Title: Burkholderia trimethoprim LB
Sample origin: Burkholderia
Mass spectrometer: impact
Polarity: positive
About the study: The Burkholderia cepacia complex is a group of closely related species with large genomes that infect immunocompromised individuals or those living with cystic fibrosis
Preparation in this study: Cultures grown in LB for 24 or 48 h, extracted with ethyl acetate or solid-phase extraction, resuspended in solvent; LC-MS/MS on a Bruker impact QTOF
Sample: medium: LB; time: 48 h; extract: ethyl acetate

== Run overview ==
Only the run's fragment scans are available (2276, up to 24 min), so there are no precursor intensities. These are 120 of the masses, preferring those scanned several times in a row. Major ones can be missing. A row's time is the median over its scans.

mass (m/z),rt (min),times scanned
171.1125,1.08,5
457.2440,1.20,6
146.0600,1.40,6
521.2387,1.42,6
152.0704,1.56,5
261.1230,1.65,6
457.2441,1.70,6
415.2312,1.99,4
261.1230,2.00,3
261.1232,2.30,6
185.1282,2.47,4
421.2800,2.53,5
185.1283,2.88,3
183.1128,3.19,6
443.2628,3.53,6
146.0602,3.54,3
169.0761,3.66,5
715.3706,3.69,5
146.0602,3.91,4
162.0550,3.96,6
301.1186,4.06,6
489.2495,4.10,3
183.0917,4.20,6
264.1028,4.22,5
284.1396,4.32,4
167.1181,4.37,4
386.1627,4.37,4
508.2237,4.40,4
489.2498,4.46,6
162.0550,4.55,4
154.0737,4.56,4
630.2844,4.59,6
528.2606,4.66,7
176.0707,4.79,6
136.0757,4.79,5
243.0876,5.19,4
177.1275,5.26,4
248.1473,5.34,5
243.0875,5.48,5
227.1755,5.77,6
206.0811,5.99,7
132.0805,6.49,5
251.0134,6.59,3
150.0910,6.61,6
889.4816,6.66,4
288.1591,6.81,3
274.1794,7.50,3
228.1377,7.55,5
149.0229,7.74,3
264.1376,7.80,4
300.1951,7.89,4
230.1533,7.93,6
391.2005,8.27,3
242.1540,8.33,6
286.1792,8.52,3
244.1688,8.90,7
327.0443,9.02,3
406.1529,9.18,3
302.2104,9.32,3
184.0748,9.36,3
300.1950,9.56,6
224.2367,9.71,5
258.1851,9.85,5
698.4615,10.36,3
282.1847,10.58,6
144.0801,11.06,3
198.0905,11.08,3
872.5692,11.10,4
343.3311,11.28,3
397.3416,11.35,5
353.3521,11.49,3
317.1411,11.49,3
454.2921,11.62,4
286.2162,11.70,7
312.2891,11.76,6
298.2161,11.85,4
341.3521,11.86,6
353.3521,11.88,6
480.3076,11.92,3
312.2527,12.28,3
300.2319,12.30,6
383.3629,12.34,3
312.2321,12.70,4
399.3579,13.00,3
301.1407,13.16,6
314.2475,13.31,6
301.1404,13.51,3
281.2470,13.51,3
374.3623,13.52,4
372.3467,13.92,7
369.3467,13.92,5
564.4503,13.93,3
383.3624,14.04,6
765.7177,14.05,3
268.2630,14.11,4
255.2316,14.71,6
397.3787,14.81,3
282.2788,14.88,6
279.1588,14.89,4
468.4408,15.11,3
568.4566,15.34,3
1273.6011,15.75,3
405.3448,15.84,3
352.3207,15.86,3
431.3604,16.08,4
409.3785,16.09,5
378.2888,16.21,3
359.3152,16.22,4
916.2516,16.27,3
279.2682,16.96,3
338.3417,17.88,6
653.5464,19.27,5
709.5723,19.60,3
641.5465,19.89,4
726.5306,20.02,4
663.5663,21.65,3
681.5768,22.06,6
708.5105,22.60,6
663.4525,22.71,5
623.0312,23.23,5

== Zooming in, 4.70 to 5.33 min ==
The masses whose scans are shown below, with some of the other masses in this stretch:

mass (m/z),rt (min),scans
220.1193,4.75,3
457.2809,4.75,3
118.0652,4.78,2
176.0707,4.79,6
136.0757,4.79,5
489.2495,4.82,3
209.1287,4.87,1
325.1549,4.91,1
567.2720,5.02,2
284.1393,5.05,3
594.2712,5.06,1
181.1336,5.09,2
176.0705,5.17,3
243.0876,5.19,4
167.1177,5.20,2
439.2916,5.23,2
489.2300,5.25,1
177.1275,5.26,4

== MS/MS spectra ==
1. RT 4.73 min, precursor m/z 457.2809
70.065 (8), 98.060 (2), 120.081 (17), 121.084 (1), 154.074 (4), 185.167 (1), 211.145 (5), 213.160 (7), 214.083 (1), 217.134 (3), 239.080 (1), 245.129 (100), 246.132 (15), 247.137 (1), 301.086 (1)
Tentative composition C25H37N4O4+. Another ion of the same compound would help confirm this. Estimated probability 0.75.
Fragment ions: 70.065: C4H8N+ | 120.081: C8H10N+ | 211.145: C11H19N2O2+ | 213.160: C11H21N2O2+ | 245.129: C14H17N2O2+

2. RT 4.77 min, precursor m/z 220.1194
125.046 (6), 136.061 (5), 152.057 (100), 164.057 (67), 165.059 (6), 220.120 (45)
Ion C10H14N5O+, likely [M+H]+ of C10H13N5O; structure open. Estimated probability 0.99.
Fragment ions: 125.046: C4H5N4O+ (loss of C6H9N) | 136.061: C5H6N5+ (loss of C5H8O) | 152.057: C5H6N5O+ (loss of C5H8) | 164.057: C6H6N5O+ (loss of C4H8) | 220.120: C10H14N5O+ precursor
Possible structures for C10H13N5O [M+H]+ (probability): 8-oxo-isopentenyladenine, CC(C)=CCNc1ncnc2[nH]c(=O)[nH]c12 42% | 6-(3-methylbut-2-enylimino)-3,5-dihydropurin-2-one, CC(C)=CCN=C1NC(=O)NC2=NC=NC21 18% | something else 40%

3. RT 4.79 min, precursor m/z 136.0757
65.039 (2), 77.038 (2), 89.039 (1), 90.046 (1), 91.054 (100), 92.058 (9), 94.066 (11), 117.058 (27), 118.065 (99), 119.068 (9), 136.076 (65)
The ion is C8H10NO+. Estimated probability 1.00.
Fragment ions: 91.054: C7H7+ (loss of CH3NO) | 94.066: C6H8N+ (loss of C2H2O) | 117.058: C8H7N+• | 118.065: C8H8N+ (loss of H2O) | 136.076: C8H10NO+ precursor

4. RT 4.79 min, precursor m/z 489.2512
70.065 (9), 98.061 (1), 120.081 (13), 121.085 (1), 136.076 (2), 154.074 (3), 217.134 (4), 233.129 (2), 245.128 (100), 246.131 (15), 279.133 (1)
The ion is C28H33N4O4+. Estimated probability 1.00.
Fragment ions: 70.065: C4H8N+ | 120.081: C8H10N+ | 245.128: C14H17N2O2+

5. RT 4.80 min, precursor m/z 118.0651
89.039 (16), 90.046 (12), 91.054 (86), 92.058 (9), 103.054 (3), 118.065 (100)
The ion is C8H8N+. May be an in-source fragment. Estimated probability 1.00.
Fragment ions: 89.039: C7H5+ (loss of CH3N) | 90.046: C7H6+• | 91.054: C7H7+ (loss of HCN) | 118.065: C8H8N+ precursor

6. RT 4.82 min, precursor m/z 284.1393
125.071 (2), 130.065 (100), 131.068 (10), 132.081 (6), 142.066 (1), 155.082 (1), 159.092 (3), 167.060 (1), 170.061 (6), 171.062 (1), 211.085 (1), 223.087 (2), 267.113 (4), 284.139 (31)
[M+H]+ of cyclo(L-Trp-L-Pro) (C16H17N3O2); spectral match. O=C1NC(Cc2c[nH]c3ccccc23)C(=O)N2CCCC12.
Fragment ions: 125.071: C6H9N2O+ (loss of C10H9NO) | 130.065: C9H8N+ indolylmethyl (quinolinium) | 132.081: C9H10N+ (*Cc1c[nH]c2ccccc12) | 142.066: C10H8N+ (loss of C6H10N2O2) | 155.082: C7H11N2O2+ (*C1NC(=O)C2CCCN2C1=O) | 159.092: C10H11N2+ tryptophan immonium | 170.061: C11H8NO+ (loss of C5H10N2O) | 284.139: C16H18N3O2+ precursor

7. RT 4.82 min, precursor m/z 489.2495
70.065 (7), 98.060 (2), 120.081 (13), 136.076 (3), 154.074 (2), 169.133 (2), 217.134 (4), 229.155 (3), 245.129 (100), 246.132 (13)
The ion is C28H33N4O4+. Estimated probability 1.00.
Fragment ions: 70.065: C4H8N+ | 120.081: C8H10N+ | 245.129: C14H17N2O2+

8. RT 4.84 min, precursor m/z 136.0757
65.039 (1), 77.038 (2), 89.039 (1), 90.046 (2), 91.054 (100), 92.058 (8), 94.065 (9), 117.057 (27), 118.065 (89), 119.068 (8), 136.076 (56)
The ion is C8H10NO+. Estimated probability 1.00.
Fragment ions: 91.054: C7H7+ (loss of CH3NO) | 94.065: C6H8N+ (loss of C2H2O) | 117.057: C8H7N+• | 118.065: C8H8N+ (loss of H2O) | 136.076: C8H10NO+ precursor

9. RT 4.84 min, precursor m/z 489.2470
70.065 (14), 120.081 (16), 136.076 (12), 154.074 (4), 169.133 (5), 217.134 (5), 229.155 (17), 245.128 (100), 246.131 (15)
The ion is C28H33N4O4+. Estimated probability 0.98.
Fragment ions: 70.065: C4H8N+ | 120.081: C8H10N+ | 136.076: C8H10NO+ | 169.133: C9H17N2O+ | 217.134: C13H17N2O+ | 229.155: C11H21N2O3+ | 245.128: C14H17N2O2+

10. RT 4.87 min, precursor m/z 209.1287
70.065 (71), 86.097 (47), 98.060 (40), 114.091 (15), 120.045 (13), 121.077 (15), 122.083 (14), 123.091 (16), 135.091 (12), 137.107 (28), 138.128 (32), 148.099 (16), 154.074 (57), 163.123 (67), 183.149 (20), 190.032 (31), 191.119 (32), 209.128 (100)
The ion is C11H17N2O2+. Estimated probability 0.96.
Fragment ions: 70.065: C4H8N+ (loss of C7H9NO2) | 86.097: C5H12N+ (loss of C6H5NO2) | 98.060: C5H8NO+ (loss of C6H9NO) | 114.091: C6H12NO+ (loss of C5H5NO) | 120.045: C7H6NO+ (loss of C4H11NO) | 122.083: C7H10N2+• | 123.091: C7H11N2+ (loss of C4H6O2) | 135.091: C8H11N2+ (loss of C3H6O2) | 137.107: C8H13N2+ (loss of C3H4O2) | 138.128: C9H16N+ (loss of C2HNO2) | 148.099: C9H12N2+• | 154.074: C7H10N2O2+• | 163.123: C10H15N2+ (loss of CH2O2) | 209.128: C11H17N2O2+ precursor

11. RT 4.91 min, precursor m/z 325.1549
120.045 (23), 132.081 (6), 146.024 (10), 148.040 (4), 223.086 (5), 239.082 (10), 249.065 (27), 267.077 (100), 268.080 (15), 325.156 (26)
Ion C19H21N2O3+, likely [M+H]+ of C19H20N2O3; structure open. Estimated probability 0.95.
Fragment ions: 120.045: C7H6NO+ | 132.081: C9H10N+ (loss of C10H11NO3) | 223.086: C14H11N2O+ (loss of C5H10O2) | 239.082: C14H11N2O2+ (loss of C5H10O) | 267.077: C15H11N2O3+ (loss of C4H10) | 325.156: C19H21N2O3+ precursor
Possible structures for C19H20N2O3 [M+H]+ (probability): Oxyphenbutazone, CCCCC1C(=O)N(c2ccccc2)N(c2ccc(O)cc2)C1=O 14% | something else 86%

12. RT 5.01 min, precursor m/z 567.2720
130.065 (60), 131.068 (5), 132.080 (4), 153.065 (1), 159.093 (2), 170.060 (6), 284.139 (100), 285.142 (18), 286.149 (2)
Elutes with scan 6, and together they fit one molecule, C16H17N3O2, as [M+H]+ there and [2M+H]+ here. That would make the ion C32H35N6O4+.
Fragment ions: 130.065: C9H8N+ | 132.080: C9H10N+ | 170.060: C11H8NO+ | 284.139: C16H18N3O2+

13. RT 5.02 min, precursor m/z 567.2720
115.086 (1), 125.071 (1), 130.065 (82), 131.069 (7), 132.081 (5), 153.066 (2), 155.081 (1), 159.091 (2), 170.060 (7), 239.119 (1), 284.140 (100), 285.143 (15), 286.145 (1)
This mass peaks at the same time as that of scan 6, and together they fit one molecule, C16H17N3O2, as [M+H]+ there and [2M+H]+ here. So this ion is probably C32H35N6O4+.
Fragment ions: 130.065: C9H8N+ | 132.081: C9H10N+ | 170.060: C11H8NO+ | 284.140: C16H18N3O2+

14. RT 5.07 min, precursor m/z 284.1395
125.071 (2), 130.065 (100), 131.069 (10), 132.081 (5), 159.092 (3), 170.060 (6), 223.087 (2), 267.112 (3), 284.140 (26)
Neutral formula C16H17N3O2 ([M+H]+); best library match cyclo(L-Trp-L-Pro), SMILES O=C1NC(Cc2c[nH]c3ccccc23)C(=O)N2CCCC12.
Fragment ions: 125.071: C6H9N2O+ (loss of C10H9NO) | 130.065: C9H8N+ indolylmethyl (quinolinium) | 132.081: C9H10N+ (*Cc1c[nH]c2ccccc12) | 159.092: C10H11N2+ tryptophan immonium | 170.060: C11H8NO+ (loss of C5H10N2O) | 284.140: C16H18N3O2+ precursor

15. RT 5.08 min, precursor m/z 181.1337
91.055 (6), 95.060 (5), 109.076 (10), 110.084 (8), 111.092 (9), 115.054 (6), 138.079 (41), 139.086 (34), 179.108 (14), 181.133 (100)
Ion C10H17N2O+, likely [M+H]+ of C10H16N2O; structure open. Estimated probability 0.94.
Fragment ions: 91.055: C7H7+ (loss of C3H10N2O) | 95.060: C5H7N2+ (loss of C5H10O) | 109.076: C6H9N2+ (loss of C4H8O) | 111.092: C6H11N2+ (loss of C4H6O) | 138.079: C7H10N2O+• | 139.086: C7H11N2O+ (loss of C3H6) | 181.133: C10H17N2O+ precursor
Possible structures for C10H16N2O [M+H]+ (probability): 5,6-dimethyl-3-(2-methylpropyl)-1H-pyrazin-2-one, Cc1nc(CC(C)C)c(=O)[nH]c1C 9% | 1,6-dimethyl-3-(2-methylpropyl)pyrazin-2-one, Cc1cnc(CC(C)C)c(=O)n1C 5% | something else 86%

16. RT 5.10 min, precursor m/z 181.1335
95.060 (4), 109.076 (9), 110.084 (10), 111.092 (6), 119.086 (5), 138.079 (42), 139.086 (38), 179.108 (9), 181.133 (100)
Ion C10H17N2O+, likely [M+H]+ of C10H16N2O; structure open. Estimated probability 0.95.
Fragment ions: 95.060: C5H7N2+ (loss of C5H10O) | 109.076: C6H9N2+ (loss of C4H8O) | 111.092: C6H11N2+ (loss of C4H6O) | 119.086: C9H11+ (loss of CH6N2O) | 138.079: C7H10N2O+• | 139.086: C7H11N2O+ (loss of C3H6) | 181.133: C10H17N2O+ precursor
Possible structures for C10H16N2O [M+H]+ (probability): 5,6-dimethyl-3-(2-methylpropyl)-1H-pyrazin-2-one, Cc1nc(CC(C)C)c(=O)[nH]c1C 9% | 1,6-dimethyl-3-(2-methylpropyl)pyrazin-2-one, Cc1cnc(CC(C)C)c(=O)n1C 5% | something else 86%

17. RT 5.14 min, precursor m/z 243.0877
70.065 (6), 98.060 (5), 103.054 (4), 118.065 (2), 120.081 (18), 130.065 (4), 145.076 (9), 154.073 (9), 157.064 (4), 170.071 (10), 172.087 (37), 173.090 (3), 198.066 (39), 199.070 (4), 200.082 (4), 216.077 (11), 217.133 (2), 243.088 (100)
Tentative: lumichrome (C12H10N4O2, [M+H]+), O=c1[nH]c(=O)c2nc3cc(C)c(C)cc3nc2[nH]1, or a close isomer.
Fragment ions: 103.054: C8H7+ (loss of C4H4N4O2) | 118.065: C8H8N+ (loss of C4H3N3O2) | 130.065: C9H8N+ (loss of C3H3N3O2) | 145.076: C9H9N2+ (loss of C3H2N2O2) | 170.071: C10H8N3+ (loss of C2H3NO2) | 172.087: C10H10N3+ (loss of C2HNO2) | 198.066: C11H8N3O+ (loss of CH3NO) | 200.082: C11H10N3O+ (loss of HNCO) | 216.077: C11H10N3O2+ (loss of HCN) | 243.088: C12H11N4O2+ precursor

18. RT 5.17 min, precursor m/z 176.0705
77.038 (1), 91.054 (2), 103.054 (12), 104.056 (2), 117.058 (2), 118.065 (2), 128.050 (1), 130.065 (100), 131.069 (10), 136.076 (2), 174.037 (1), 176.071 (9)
[M+H]+ of C10H9NO2, probably Indole-3-acetic acid, O=C(O)Cc1c[nH]c2ccccc12. Estimated probability 0.71.
Fragment ions: 103.054: C8H7+ (loss of C2H3NO2) | 130.065: C9H8N+ indolylmethyl (quinolinium) | 176.071: C10H10NO2+ precursor
Possible structures for C10H9NO2 [M+H]+ (probability): Indole-3-acetic acid, O=C(O)Cc1c[nH]c2ccccc12 71% | something else 29%

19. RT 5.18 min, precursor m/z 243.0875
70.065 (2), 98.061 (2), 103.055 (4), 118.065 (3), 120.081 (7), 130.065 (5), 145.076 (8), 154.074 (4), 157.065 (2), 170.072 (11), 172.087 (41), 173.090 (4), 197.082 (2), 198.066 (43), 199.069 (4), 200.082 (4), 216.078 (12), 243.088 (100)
[M+H]+, C12H10N4O2, O=c1[nH]c(=O)c2nc3cc(C)c(C)cc3nc2[nH]1, lumichrome [level 2].
Fragment ions: 103.055: C8H7+ (loss of C4H4N4O2) | 118.065: C8H8N+ (loss of C4H3N3O2) | 130.065: C9H8N+ (loss of C3H3N3O2) | 145.076: C9H9N2+ (loss of C3H2N2O2) | 170.072: C10H8N3+ (loss of C2H3NO2) | 172.087: C10H10N3+ (loss of C2HNO2) | 197.082: C11H9N4+ (loss of CH2O2) | 198.066: C11H8N3O+ (loss of CH3NO) | 200.082: C11H10N3O+ (loss of HNCO) | 216.078: C11H10N3O2+ (loss of HCN) | 243.088: C12H11N4O2+ precursor

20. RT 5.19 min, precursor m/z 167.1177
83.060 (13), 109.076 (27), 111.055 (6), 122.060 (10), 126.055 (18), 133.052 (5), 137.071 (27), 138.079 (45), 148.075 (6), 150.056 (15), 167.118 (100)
Ion C9H15N2O+, likely [M+H]+ of C9H14N2O; structure open. Estimated probability 0.98.
Fragment ions: 83.060: C4H7N2+ (loss of C5H8O) | 109.076: C6H9N2+ (loss of C3H6O) | 111.055: C5H7N2O+ (loss of C4H8) | 122.060: C7H8NO+ (loss of C2H7N) | 137.071: C7H9N2O+ (loss of C2H6) | 138.079: C7H10N2O+• | 167.118: C9H15N2O+ precursor
Possible structures for C9H14N2O [M+H]+ (probability): CCC(C)c1nccnc1OC 43% | CCCc1nc(C)cnc1OC (in silico) 4% | something else 53%

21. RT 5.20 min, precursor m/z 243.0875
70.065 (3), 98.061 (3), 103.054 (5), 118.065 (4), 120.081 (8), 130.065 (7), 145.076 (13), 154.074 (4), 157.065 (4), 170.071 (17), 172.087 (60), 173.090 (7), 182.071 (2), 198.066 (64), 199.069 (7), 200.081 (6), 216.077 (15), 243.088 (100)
[M+H]+, C12H10N4O2, Cc1cc2nc3[nH]c(=O)[nH]c(=O)c3nc2cc1C, lumichrome [level 2].
Fragment ions: 103.054: C8H7+ (loss of C4H4N4O2) | 118.065: C8H8N+ (loss of C4H3N3O2) | 130.065: C9H8N+ (loss of C3H3N3O2) | 145.076: C9H9N2+ (loss of C3H2N2O2) | 170.071: C10H8N3+ (loss of C2H3NO2) | 172.087: C10H10N3+ (loss of C2HNO2) | 182.071: C11H8N3+ (loss of CH3NO2) | 198.066: C11H8N3O+ (loss of CH3NO) | 200.081: C11H10N3O+ (loss of HNCO) | 216.077: C11H10N3O2+ (loss of HCN) | 243.088: C12H11N4O2+ precursor

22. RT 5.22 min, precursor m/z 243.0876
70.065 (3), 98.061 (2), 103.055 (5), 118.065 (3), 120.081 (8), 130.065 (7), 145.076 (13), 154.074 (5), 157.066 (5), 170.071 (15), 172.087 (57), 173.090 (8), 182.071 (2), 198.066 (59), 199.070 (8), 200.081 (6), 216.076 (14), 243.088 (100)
Putatively lumichrome (C12H10N4O2, [M+H]+): c12nc3cc(C)c(C)cc3nc1[nH]c(=O)[nH]c2=O Isomers are not excluded.
Fragment ions: 103.055: C8H7+ (loss of C4H4N4O2) | 118.065: C8H8N+ (loss of C4H3N3O2) | 130.065: C9H8N+ (loss of C3H3N3O2) | 145.076: C9H9N2+ (loss of C3H2N2O2) | 170.071: C10H8N3+ (loss of C2H3NO2) | 172.087: C10H10N3+ (loss of C2HNO2) | 182.071: C11H8N3+ (loss of CH3NO2) | 198.066: C11H8N3O+ (loss of CH3NO) | 200.081: C11H10N3O+ (loss of HNCO) | 216.076: C11H10N3O2+ (loss of HCN) | 243.088: C12H11N4O2+ precursor

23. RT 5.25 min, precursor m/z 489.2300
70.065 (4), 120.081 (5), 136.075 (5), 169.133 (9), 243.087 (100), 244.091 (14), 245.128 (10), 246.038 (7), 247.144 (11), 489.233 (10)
Tentative composition C19H33N6O9+. The call may need more than this one scan. Estimated probability 0.55.
Fragment ions: 70.065: C4H8N+ | 120.081: C8H10N+ | 136.075: C8H10NO+ | 169.133: C9H17N2O+ | 245.128: C14H17N2O2+ | 247.144: C14H19N2O2+ | 489.233: C19H33N6O9+ precursor

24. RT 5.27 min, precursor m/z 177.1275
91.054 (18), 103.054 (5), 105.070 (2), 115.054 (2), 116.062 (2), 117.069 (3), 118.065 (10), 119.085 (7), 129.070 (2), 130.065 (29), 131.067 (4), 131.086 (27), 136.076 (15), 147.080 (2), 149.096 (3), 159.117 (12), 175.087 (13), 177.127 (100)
Ion C12H17O+, likely [M+H]+ of C12H16O; structure open.

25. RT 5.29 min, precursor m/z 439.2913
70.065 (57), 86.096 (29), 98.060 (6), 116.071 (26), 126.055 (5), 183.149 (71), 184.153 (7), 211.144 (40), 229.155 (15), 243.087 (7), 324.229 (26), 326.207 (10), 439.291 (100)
Ion C22H39N4O5+, likely [M+H]+ of C22H38N4O5; structure open. Estimated probability 0.97.
Fragment ions: 70.065: C4H8N+ | 86.096: C5H12N+ | 98.060: C5H8NO+ | 116.071: C5H10NO2+ | 126.055: C6H8NO2+ | 183.149: C10H19N2O+ | 211.144: C11H19N2O2+ | 229.155: C11H21N2O3+ | 324.229: C17H30N3O3+ (loss of C5H9NO2) | 326.207: C16H28N3O4+ (loss of C6H11NO) | 439.291: C22H39N4O5+ precursor
Possible structures for C22H38N4O5 [M+H]+ (probability): CC(C)CC(N)C(=O)N1CCCC1C(=O)NC(CC(C)C)C(=O)N1CCCC1C(=O)O (in silico) 7% | CCC(C)C(N)C(=O)N1CCCC1C(=O)NC(CC(C)C)C(=O)N1CCCC1C(=O)O (in silico) 4% | CCC(C)C(NC(=O)C1CCCN1C(=O)C(N)CC(C)C)C(=O)N1CCCC1C(=O)O (in silico) 3% | something else 86%

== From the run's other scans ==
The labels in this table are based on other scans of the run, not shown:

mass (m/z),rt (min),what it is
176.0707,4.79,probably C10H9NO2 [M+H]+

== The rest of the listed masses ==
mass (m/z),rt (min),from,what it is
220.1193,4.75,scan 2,probably C10H13N5O [M+H]+
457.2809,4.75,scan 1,tentatively C25H37N4O4+
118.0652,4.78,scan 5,C8H8N+
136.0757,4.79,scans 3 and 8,C8H10NO+
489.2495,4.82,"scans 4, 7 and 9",C28H33N4O4+
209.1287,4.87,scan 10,C11H17N2O2+
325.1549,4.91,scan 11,probably C19H20N2O3 [M+H]+
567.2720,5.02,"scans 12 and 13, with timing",probably [2M+H]+ of the molecule that gives 284.1393 (putatively cyclo(L-Trp-L-Pro))
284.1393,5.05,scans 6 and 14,"putatively cyclo(L-Trp-L-Pro), C16H17N3O2 [M+H]+"
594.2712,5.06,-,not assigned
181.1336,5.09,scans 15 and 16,probably C10H16N2O [M+H]+
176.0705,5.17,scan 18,"likely Indole-3-acetic acid, C10H9NO2 [M+H]+"
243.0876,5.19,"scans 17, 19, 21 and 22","putatively lumichrome, C12H10N4O2 [M+H]+"
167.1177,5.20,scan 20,probably C9H14N2O [M+H]+
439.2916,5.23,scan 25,probably C22H38N4O5 [M+H]+
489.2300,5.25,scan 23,tentatively C19H33N6O9+
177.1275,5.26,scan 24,probably C12H16O [M+H]+

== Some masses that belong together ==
- At 5.05 min, 2 masses probably come from one molecule, putatively cyclo(L-Trp-L-Pro) (C16H17N3O2): 284.1393 [M+H]+ and 567.2720 [2M+H]+.